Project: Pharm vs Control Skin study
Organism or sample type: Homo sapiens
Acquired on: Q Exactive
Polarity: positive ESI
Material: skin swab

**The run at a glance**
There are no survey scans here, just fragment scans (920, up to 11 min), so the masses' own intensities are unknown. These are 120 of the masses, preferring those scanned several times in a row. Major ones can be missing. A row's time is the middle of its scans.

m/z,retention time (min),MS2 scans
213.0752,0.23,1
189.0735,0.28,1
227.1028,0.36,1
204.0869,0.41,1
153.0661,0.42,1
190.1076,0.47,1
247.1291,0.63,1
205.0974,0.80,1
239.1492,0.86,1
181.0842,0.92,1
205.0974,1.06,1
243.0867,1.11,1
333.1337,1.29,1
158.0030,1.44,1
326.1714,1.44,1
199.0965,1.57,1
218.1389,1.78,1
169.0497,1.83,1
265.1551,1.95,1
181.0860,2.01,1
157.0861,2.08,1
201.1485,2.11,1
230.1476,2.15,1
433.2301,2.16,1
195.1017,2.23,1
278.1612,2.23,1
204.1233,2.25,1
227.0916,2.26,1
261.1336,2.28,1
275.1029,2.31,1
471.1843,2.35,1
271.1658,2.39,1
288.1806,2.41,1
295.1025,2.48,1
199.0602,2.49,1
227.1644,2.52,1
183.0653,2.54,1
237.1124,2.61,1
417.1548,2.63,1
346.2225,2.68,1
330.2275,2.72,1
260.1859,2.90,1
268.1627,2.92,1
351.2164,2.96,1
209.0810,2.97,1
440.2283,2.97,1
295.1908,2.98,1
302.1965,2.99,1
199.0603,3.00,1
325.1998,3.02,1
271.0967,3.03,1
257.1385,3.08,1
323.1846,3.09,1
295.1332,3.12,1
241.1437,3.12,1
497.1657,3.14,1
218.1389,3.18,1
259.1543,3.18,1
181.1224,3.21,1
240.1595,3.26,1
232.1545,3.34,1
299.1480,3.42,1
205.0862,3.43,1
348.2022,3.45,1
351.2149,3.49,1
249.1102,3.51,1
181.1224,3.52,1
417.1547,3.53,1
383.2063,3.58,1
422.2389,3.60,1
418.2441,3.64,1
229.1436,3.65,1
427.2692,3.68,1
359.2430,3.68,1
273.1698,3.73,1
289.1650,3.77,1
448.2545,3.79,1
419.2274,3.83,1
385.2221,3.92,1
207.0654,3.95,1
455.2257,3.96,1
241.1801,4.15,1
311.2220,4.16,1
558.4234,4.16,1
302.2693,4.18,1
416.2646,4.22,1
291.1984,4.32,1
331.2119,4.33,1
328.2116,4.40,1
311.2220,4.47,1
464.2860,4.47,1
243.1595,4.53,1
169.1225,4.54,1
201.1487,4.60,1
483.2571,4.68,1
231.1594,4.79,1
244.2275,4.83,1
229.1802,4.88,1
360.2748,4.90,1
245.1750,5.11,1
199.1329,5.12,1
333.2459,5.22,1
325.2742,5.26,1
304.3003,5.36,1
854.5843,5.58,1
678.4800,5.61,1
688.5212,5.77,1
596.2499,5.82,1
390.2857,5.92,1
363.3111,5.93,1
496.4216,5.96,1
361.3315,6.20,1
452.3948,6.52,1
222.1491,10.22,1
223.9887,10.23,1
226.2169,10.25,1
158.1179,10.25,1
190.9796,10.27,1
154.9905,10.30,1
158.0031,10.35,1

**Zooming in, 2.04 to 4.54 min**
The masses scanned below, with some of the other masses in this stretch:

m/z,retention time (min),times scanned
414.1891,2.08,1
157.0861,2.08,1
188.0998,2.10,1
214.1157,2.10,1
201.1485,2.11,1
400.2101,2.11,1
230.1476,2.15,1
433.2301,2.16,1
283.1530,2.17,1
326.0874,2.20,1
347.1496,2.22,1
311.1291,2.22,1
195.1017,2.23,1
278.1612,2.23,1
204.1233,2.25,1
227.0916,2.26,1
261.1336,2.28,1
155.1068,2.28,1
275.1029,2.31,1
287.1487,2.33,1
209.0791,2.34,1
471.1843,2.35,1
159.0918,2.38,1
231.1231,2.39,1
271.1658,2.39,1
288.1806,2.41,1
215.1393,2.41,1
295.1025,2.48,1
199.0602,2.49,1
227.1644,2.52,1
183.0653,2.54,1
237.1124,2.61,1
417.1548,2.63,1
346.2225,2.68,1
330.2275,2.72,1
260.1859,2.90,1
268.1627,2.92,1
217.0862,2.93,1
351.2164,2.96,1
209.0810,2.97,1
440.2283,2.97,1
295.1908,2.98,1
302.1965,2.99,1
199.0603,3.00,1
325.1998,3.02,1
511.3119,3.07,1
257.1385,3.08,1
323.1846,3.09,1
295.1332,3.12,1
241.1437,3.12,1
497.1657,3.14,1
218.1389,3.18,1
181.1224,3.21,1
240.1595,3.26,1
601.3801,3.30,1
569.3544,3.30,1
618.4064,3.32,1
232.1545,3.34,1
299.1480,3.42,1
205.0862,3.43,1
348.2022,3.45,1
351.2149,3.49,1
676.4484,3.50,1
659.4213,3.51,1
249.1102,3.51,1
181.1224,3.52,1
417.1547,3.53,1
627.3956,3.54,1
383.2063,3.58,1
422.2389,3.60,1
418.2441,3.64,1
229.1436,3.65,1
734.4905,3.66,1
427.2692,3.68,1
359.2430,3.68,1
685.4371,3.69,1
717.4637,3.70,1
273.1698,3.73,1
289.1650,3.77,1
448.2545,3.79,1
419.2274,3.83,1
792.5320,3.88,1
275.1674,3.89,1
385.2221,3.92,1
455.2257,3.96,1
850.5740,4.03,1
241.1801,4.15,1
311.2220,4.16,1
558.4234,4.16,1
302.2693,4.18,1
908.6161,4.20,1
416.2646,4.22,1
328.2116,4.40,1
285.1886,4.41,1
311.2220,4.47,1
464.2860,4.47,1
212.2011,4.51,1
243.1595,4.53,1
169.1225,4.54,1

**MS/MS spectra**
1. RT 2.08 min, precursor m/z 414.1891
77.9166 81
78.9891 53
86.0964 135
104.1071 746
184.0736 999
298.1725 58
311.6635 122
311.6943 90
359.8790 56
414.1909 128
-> A weak lead: LPC 8:1;O2, C16H32NO9P, [M+H]+. Estimated probability 0.65.
Assigned peaks: 86.0964 C5H12N+; 104.1071 C5H14NO+; 184.0736 C5H15NO4P+; 414.1909 C16H33NO9P+ precursor

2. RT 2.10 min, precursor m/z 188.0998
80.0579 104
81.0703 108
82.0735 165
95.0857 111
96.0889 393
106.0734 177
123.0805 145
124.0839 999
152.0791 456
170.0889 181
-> Composition C9H15O4+; not identified further. The selected precursor is its M+1 isotope peak.

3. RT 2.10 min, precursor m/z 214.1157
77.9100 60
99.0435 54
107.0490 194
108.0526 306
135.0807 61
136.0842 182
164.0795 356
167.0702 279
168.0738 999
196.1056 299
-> Composition C11H17O4+; not identified further. The selected precursor is its M+1 isotope peak.

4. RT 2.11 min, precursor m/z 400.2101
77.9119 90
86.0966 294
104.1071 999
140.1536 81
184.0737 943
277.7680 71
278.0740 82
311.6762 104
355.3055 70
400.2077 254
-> A weak lead: LPC 8:0;O, C16H34NO8P, [M+H]+. Estimated probability 0.61.
Assigned peaks: 86.0966 C5H12N+; 104.1071 C5H14NO+; 184.0737 C5H15NO4P+; 400.2077 C16H35NO8P+ precursor

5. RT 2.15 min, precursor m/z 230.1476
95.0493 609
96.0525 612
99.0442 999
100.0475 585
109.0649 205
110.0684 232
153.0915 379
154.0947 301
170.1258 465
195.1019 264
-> Likely formula C12H20O4 ([M+H]+, ion C12H21O4+). The selected precursor is its M+1 isotope peak. Estimated probability 0.88.

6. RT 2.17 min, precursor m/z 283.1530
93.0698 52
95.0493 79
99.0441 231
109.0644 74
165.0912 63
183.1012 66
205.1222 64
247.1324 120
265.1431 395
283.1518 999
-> Mass differences fit H2O to 265.1431, 2 H2O to 247.1324. Low-mass fragments fit 165.0912 C10H13O2+, 99.0441 C5H7O2+, 95.0493 C6H7O+, 93.0698 C7H9+. No formula scored well. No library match.

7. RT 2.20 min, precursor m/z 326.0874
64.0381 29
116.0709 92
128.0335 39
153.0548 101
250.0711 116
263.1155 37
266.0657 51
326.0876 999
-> Tentative composition C14H16NO8+. Estimated probability 0.50.
Ranked candidates for C14H15NO8 [M+H]+: Pancratistatin, O=C1NC2C(O)C(O)C(O)C(O)C2c2cc3c(c(O)c21)OCO3 (0.22); something else (0.78)
Assigned peaks: 116.0709 C5H10NO2+; 128.0335 C5H6NO3+ loss of C9H10O5; 153.0548 C8H9O3+ loss of C6H7NO5; 250.0711 C12H12NO5+ loss of C2H4O3; 266.0657 C12H12NO6+ loss of C2H4O2; 326.0876 C14H16NO8+ precursor

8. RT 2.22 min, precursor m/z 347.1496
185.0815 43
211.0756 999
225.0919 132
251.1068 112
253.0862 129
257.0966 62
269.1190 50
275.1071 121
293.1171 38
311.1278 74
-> [M+H]+ of C19H22O6; a weak lead is Oc1ccc2cc1-c1cc(ccc1O)CC(O)C(O)CC(O)C(O)C2 or something close to it. Estimated probability 0.51.
Ranked candidates for C19H22O6 [M+H]+: Oc1ccc2cc1-c1cc(ccc1O)CC(O)C(O)CC(O)C(O)C2 (0.35); Oc1ccc2cc1-c1cc(ccc1O)CC(O)C(O)C(O)CC(O)C2 (0.11); something else (0.54)
Assigned peaks: 185.0815 C9H13O4+ loss of C10H10O2; 211.0756 C14H11O2+ loss of C5H12O4; 225.0919 C15H13O2+ loss of C4H10O4; 251.1068 C17H15O2+; 253.0862 C16H13O3+; 257.0966 C19H13O+; 275.1071 C19H15O2+; 311.1278 C19H19O4+ loss of 2 H2O

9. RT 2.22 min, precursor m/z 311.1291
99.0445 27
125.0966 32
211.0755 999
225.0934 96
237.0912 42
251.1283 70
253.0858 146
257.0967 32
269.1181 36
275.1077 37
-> Elutes with scan 8, and together they fit one molecule, C19H22O6, as [M+H]+ there and [M+H-2H2O]+ here. That would make the ion C19H19O4+.
Ranked candidates for C19H18O4 [M+H]+: O=C1CCc2ccc(O)c(c2)-c2cc(ccc2O)CCC(=O)C1 (in silico) (0.11); O=C1C=CC(O)Cc2ccc(O)c(c2)-c2cc(ccc2O)CC1 (0.06); something else (0.83)
Assigned peaks: 211.0755 C14H11O2+ loss of C5H8O2; 237.0912 C16H13O2+ loss of C3H6O2; 253.0858 C16H13O3+ loss of C3H6O

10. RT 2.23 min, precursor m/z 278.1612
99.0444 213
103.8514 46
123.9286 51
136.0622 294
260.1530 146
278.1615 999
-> Low-mass fragments fit 136.0622 C5H6N5+, 99.0444 C5H7O2+. No formula scored well. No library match.

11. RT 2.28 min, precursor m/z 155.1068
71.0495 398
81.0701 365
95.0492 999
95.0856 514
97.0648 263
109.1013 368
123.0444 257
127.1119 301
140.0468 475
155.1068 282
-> Likely formula C9H14O2 ([M+H]+, ion C9H15O2+). Estimated probability 0.82.
Assigned peaks: 71.0495 C4H7O+ loss of C5H8O; 81.0701 C6H9+ loss of C3H6O2; 95.0492 C6H7O+ loss of C3H8O; 95.0856 C7H11+ loss of C2H4O2; 97.0648 C6H9O+ loss of C3H6O; 109.1013 C8H13+ loss of CH2O2; 127.1119 C8H15O+ loss of CO; 155.1068 C9H15O2+ precursor

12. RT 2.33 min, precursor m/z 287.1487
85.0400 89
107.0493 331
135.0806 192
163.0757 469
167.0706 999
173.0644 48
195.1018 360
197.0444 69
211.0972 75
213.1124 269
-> Tentatively COc1cc(CCCO)cc(OC)c1OC(CO)CO (C14H22O6, [M+H]+). Estimated probability 0.66. Class: Benzene and substituted derivatives.
Ranked candidates for C14H22O6 [M+H]+: COc1cc(CCCO)cc(OC)c1OC(CO)CO (0.66); something else (0.34)
Assigned peaks: 107.0493 C7H7O+ loss of C7H16O5; 135.0806 C9H11O+ loss of C5H12O5; 167.0706 C9H11O3+ loss of C5H12O3; 195.1018 C11H15O3+ loss of C3H8O3; 211.0972 C11H15O4+ loss of C3H8O2; 213.1124 C11H17O4+ loss of C3H6O2

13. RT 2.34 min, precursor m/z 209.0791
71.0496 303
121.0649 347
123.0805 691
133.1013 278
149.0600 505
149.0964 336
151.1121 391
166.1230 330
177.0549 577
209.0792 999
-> Tentative composition C9H14NaO4+. Another ion of the same compound would help confirm this. Estimated probability 0.74.
Assigned peaks: 71.0496 C4H7O+ loss of C5H7NaO3; 121.0649 C8H9O+; 123.0805 C8H11O+ loss of CH3NaO3; 149.0600 C9H9O2+; 209.0792 C9H14NaO4+ precursor

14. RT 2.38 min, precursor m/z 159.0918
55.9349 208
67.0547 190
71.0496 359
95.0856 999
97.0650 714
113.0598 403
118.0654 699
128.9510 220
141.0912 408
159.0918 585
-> Tentative composition C10H11N2+. Much of the strong signal is not assigned to this ion.

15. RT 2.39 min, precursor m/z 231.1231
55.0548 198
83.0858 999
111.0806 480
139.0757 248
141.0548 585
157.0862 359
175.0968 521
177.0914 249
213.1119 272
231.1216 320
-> Likely formula C11H18O5 ([M+H]+, ion C11H19O5+). Estimated probability 0.80.
Ranked candidates for C11H18O5 [M+H]+: 8-(oxiran-2-ylmethoxy)-8-oxooctanoic acid, O=C(O)CCCCCCC(=O)OCC1CO1 (0.25); something else (0.75)
Assigned peaks: 55.0548 C4H7+ loss of C7H12O5; 83.0858 C6H11+ loss of C5H8O5; 111.0806 C7H11O+ loss of C4H8O4; 139.0757 C8H11O2+ loss of C3H8O3; 141.0548 C7H9O3+ loss of C4H10O2; 157.0862 C8H13O3+ loss of C3H6O2; 175.0968 C8H15O4+ loss of C3H4O; 177.0914 C11H13O2+ loss of 3 H2O; 213.1119 C11H17O4+ loss of H2O; 231.1216 C11H19O5+ precursor

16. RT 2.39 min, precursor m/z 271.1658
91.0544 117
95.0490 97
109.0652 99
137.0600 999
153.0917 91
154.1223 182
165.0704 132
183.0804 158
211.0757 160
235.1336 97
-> Tentative composition C13H23N2O4+. Another ion of the same compound would help confirm this. Estimated probability 0.87.
Assigned peaks: 91.0544 C7H7+ loss of C6H16N2O4; 95.0490 C6H7O+ loss of C7H16N2O3; 109.0652 C7H9O+ loss of C6H14N2O3; 137.0600 C8H9O2+ loss of C5H14N2O2; 153.0917 C9H13O2+ loss of C4H10N2O2; 154.1223 C9H16NO+ loss of C4H7NO3

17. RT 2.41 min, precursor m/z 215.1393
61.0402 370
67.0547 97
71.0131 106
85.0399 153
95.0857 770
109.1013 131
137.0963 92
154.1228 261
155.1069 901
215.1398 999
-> Tentatively Dethiobiotin, CC1NC(=O)NC1CCCCCC(=O)O (C10H18N2O3, [M+H]+). Estimated probability 0.59.
Ranked candidates for C10H18N2O3 [M+H]+: Dethiobiotin, CC1NC(=O)NC1CCCCCC(=O)O (0.59); something else (0.41)
Assigned peaks: 67.0547 C5H7+ loss of C5H12N2O3; 71.0131 C3H3O2+ loss of C7H16N2O; 85.0399 C3H5N2O+ loss of C7H14O2; 95.0857 C7H11+ loss of C3H8N2O3; 109.1013 C8H13+ loss of C2H6N2O3; 137.0963 C9H13O+ loss of CH6N2O2; 154.1228 C9H16NO+ loss of CH3NO2; 155.1069 C9H15O2+ loss of CH4N2O; 215.1398 C10H19N2O3+ precursor

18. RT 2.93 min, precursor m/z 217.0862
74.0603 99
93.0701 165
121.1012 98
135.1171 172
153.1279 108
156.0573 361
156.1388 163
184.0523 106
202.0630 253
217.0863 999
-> Composition C13H13O3+; not identified further. May be an in-source fragment.

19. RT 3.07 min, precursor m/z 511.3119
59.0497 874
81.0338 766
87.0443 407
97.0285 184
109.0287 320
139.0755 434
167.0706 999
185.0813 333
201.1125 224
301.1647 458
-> Tentative composition C24H47O11+. Estimated probability 0.58.
Assigned peaks: 59.0497 C3H7O+; 81.0338 C5H5O+; 87.0443 C4H7O2+; 97.0285 C5H5O2+; 109.0287 C6H5O2+; 139.0755 C8H11O2+; 167.0706 C9H11O3+; 185.0813 C9H13O4+; 201.1125 C10H17O4+

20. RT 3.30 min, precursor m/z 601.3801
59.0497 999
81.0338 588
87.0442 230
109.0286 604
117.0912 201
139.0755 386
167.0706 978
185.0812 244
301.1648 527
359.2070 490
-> Low-mass fragments fit 167.0706 C9H11O3+, 139.0755 C8H11O2+, 117.0912 C6H13O2+, 109.0286 C6H5O2+, 87.0442 C4H7O2+, 81.0338 C5H5O+, 59.0497 C3H7O+. No formula scored well. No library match.

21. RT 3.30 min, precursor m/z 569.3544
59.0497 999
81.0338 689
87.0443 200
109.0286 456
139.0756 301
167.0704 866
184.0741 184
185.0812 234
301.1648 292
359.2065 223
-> Tentative composition C27H53O12+. Estimated probability 0.72.
Assigned peaks: 59.0497 C3H7O+; 81.0338 C5H5O+; 87.0443 C4H7O2+; 109.0286 C6H5O2+; 139.0756 C8H11O2+; 167.0704 C9H11O3+; 185.0812 C9H13O4+; 301.1648 C15H25O6+

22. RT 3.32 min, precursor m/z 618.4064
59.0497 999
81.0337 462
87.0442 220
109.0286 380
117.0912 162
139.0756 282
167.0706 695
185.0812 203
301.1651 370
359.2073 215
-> Low-mass fragments fit 167.0706 C9H11O3+, 139.0756 C8H11O2+, 117.0912 C6H13O2+, 109.0286 C6H5O2+, 87.0442 C4H7O2+, 81.0337 C5H5O+, 59.0497 C3H7O+. Ranked ion formulas (unconfirmed): C28H60NO13+ 0.38. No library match.

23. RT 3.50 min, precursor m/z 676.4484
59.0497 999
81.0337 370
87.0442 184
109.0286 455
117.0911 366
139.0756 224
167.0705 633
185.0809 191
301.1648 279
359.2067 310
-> Low-mass fragments fit 167.0705 C9H11O3+, 139.0756 C8H11O2+, 117.0911 C6H13O2+, 109.0286 C6H5O2+, 87.0442 C4H7O2+, 81.0337 C5H5O+, 59.0497 C3H7O+. Ranked ion formulas (unconfirmed): C31H66NO14+ 0.34. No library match.

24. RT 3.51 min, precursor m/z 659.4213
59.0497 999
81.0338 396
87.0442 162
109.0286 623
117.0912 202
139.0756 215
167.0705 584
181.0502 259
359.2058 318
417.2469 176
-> Low-mass fragments fit 167.0705 C9H11O3+, 139.0756 C8H11O2+, 117.0912 C6H13O2+, 109.0286 C6H5O2+, 87.0442 C4H7O2+, 81.0338 C5H5O+, 59.0497 C3H7O+. No formula scored well. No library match.

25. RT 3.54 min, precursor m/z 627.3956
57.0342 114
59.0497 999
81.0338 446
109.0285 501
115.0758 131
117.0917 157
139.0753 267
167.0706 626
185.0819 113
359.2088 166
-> Low-mass fragments fit 167.0706 C9H11O3+, 115.0758 C6H11O2+, 109.0285 C6H5O2+, 81.0338 C5H5O+, 59.0497 C3H7O+. No formula scored well. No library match.

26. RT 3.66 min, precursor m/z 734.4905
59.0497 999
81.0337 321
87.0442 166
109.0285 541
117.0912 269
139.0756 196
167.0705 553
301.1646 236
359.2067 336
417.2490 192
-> Low-mass fragments fit 167.0705 C9H11O3+, 139.0756 C8H11O2+, 117.0912 C6H13O2+, 109.0285 C6H5O2+, 87.0442 C4H7O2+, 81.0337 C5H5O+, 59.0497 C3H7O+. Ranked ion formulas (unconfirmed): C34H72NO15+ 0.40; C38H74NO8P2+ 0.19. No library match.

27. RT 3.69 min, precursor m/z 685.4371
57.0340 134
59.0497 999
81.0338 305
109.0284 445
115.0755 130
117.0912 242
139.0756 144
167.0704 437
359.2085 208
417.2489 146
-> Low-mass fragments fit 139.0756 C8H11O2+, 117.0912 C6H13O2+, 115.0755 C6H11O2+, 109.0284 C6H5O2+, 81.0338 C5H5O+, 59.0497 C3H7O+, 57.0340 C3H5O+. No formula scored well. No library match.

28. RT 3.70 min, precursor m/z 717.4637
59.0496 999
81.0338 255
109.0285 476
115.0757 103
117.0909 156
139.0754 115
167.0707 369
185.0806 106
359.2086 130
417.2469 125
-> Low-mass fragments fit 167.0707 C9H11O3+, 117.0909 C6H13O2+, 115.0757 C6H11O2+, 109.0285 C6H5O2+, 81.0338 C5H5O+, 59.0496 C3H7O+. Ranked ion formulas (unconfirmed): C47H61N2O4+ 0.08. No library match.

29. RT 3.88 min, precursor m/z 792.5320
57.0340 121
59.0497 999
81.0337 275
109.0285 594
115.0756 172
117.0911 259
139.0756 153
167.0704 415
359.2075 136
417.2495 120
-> Low-mass fragments fit 139.0756 C8H11O2+, 117.0911 C6H13O2+, 115.0756 C6H11O2+, 109.0285 C6H5O2+, 81.0337 C5H5O+, 59.0497 C3H7O+, 57.0340 C3H5O+. No formula scored well. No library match.

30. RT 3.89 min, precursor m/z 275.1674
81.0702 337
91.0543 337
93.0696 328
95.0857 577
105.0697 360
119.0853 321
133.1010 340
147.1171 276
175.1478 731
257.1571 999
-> Mass differences fit H2O to 257.1571. Low-mass fragments fit 95.0857 C7H11+, 81.0702 C6H9+. No formula scored well. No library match.

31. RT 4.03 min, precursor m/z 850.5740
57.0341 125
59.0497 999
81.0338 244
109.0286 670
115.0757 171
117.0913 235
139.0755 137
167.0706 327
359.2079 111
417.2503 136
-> Low-mass fragments fit 167.0706 C9H11O3+, 139.0755 C8H11O2+, 117.0913 C6H13O2+, 115.0757 C6H11O2+, 109.0286 C6H5O2+, 81.0338 C5H5O+, 59.0497 C3H7O+, 57.0341 C3H5O+. No formula scored well. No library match.

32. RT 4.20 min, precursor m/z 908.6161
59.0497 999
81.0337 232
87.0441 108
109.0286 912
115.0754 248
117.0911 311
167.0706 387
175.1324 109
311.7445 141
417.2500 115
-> Low-mass fragments fit 167.0706 C9H11O3+, 117.0911 C6H13O2+, 115.0754 C6H11O2+, 109.0286 C6H5O2+, 87.0441 C4H7O2+, 81.0337 C5H5O+, 59.0497 C3H7O+. No formula scored well. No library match.

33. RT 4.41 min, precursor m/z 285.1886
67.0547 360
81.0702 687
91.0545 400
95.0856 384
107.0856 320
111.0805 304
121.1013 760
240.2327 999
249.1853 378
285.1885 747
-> Low-mass fragments fit 121.1013 C9H13+, 111.0805 C7H11O+, 107.0856 C8H11+, 95.0856 C7H11+, 81.0702 C6H9+, 67.0547 C5H7+. No formula scored well. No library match.

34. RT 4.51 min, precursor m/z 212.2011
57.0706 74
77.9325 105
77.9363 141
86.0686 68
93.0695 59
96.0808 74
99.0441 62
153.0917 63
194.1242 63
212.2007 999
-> Tentative composition C13H26NO+.

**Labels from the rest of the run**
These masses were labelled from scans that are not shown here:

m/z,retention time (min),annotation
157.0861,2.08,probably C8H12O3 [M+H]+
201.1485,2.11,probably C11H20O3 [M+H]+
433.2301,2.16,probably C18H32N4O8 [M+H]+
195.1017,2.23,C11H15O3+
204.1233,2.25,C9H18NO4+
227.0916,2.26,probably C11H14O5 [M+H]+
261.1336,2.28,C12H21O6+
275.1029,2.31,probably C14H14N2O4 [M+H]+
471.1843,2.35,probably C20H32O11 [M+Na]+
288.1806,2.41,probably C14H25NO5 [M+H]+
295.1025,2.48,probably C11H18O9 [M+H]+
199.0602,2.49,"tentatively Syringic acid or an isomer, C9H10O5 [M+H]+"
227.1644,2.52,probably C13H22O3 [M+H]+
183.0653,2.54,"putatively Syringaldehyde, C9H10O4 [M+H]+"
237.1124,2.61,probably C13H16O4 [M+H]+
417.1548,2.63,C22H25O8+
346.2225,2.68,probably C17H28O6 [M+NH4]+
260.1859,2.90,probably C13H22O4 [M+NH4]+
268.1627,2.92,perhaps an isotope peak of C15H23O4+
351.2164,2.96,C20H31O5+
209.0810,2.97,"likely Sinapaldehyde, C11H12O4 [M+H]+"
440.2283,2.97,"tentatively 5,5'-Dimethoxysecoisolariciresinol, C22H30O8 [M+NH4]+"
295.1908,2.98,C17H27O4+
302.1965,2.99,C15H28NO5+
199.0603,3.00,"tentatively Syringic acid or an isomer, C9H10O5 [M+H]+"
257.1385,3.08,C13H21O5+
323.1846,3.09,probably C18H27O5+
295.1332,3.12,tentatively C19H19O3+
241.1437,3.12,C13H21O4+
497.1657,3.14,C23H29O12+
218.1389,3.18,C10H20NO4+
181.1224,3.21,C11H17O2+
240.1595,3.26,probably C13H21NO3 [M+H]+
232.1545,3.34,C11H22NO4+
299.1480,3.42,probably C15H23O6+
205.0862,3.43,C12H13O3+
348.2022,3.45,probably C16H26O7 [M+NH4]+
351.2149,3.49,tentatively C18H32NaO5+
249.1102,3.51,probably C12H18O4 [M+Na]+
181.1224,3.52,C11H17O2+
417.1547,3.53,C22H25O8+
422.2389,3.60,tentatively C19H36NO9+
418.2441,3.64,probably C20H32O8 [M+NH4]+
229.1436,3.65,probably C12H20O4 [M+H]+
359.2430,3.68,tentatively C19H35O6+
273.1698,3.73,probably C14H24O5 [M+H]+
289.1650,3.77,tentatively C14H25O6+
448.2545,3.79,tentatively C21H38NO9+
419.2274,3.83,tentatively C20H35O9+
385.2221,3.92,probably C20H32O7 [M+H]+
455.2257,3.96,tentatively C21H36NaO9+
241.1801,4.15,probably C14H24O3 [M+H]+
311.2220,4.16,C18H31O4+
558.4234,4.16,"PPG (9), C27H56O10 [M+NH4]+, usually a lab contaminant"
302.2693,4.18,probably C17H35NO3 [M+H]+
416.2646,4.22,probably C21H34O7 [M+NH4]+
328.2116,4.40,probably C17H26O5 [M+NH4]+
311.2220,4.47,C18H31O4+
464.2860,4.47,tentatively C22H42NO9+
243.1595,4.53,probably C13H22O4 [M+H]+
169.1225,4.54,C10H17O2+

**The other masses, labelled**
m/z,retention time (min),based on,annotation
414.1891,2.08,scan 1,"tentatively LPC 8:1;O2, C16H32NO9P [M+H]+"
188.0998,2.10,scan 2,perhaps an isotope peak of C9H15O4+
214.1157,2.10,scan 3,perhaps an isotope peak of C11H17O4+
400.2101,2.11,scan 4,"tentatively LPC 8:0;O, C16H34NO8P [M+H]+"
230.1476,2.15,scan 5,perhaps an isotope peak of C12H21O4+
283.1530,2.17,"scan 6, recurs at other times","unknown (perhaps background, or a peak's tail)"
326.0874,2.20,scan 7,tentatively C14H16NO8+
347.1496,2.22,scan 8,"tentatively Oc1ccc2cc1-c1cc(ccc1O)CC(O)C(O)CC(O)C(O)C2 or an isomer, C19H22O6 [M+H]+"
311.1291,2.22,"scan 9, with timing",probably [M+H-2H2O]+ of the molecule that gives 347.1496 (tentatively Oc1ccc2cc1-c1cc(ccc1O)CC(O)C(O)CC(O)C(O)C2 or an isomer)
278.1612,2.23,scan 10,unknown
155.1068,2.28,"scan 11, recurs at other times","probably C9H14O2 [M+H]+ (perhaps background, or a peak's tail)"
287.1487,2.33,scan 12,"tentatively COc1cc(CCCO)cc(OC)c1OC(CO)CO, C14H22O6 [M+H]+"
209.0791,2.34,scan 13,tentatively C9H14NaO4+
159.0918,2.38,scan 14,tentatively C10H11N2+ (the spectrum may be mixed)
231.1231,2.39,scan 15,probably C11H18O5 [M+H]+
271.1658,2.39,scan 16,tentatively C13H23N2O4+
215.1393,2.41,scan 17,"tentatively Dethiobiotin, C10H18N2O3 [M+H]+"
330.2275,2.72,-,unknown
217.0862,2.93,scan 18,probably C13H13O3+
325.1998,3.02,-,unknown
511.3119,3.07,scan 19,tentatively C24H47O11+
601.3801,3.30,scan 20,unknown
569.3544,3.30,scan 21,tentatively C27H53O12+
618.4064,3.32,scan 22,unknown
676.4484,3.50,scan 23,unknown
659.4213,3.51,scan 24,unknown
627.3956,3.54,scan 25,unknown
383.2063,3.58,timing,probably [M+H-H2O]+ of the molecule that gives 418.2441 (C20H32O8)
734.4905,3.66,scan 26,unknown
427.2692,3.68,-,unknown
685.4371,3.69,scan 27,unknown
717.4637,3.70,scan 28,unknown
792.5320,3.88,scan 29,unknown
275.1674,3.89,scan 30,unknown
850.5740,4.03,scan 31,unknown
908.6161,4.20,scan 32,unknown
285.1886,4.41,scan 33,unknown
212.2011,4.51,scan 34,tentatively C13H26NO+

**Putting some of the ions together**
- At 2.22 min, 2 masses probably come from one molecule, tentatively Oc1ccc2cc1-c1cc(ccc1O)CC(O)C(O)CC(O)C(O)C2 or an isomer (C19H22O6): 347.1496 [M+H]+ and 311.1291 [M+H-2H2O]+.
- At 3.64 min, 2 masses probably come from one molecule, C20H32O8: 418.2441 [M+NH4]+ and 383.2063 [M+H-H2O]+.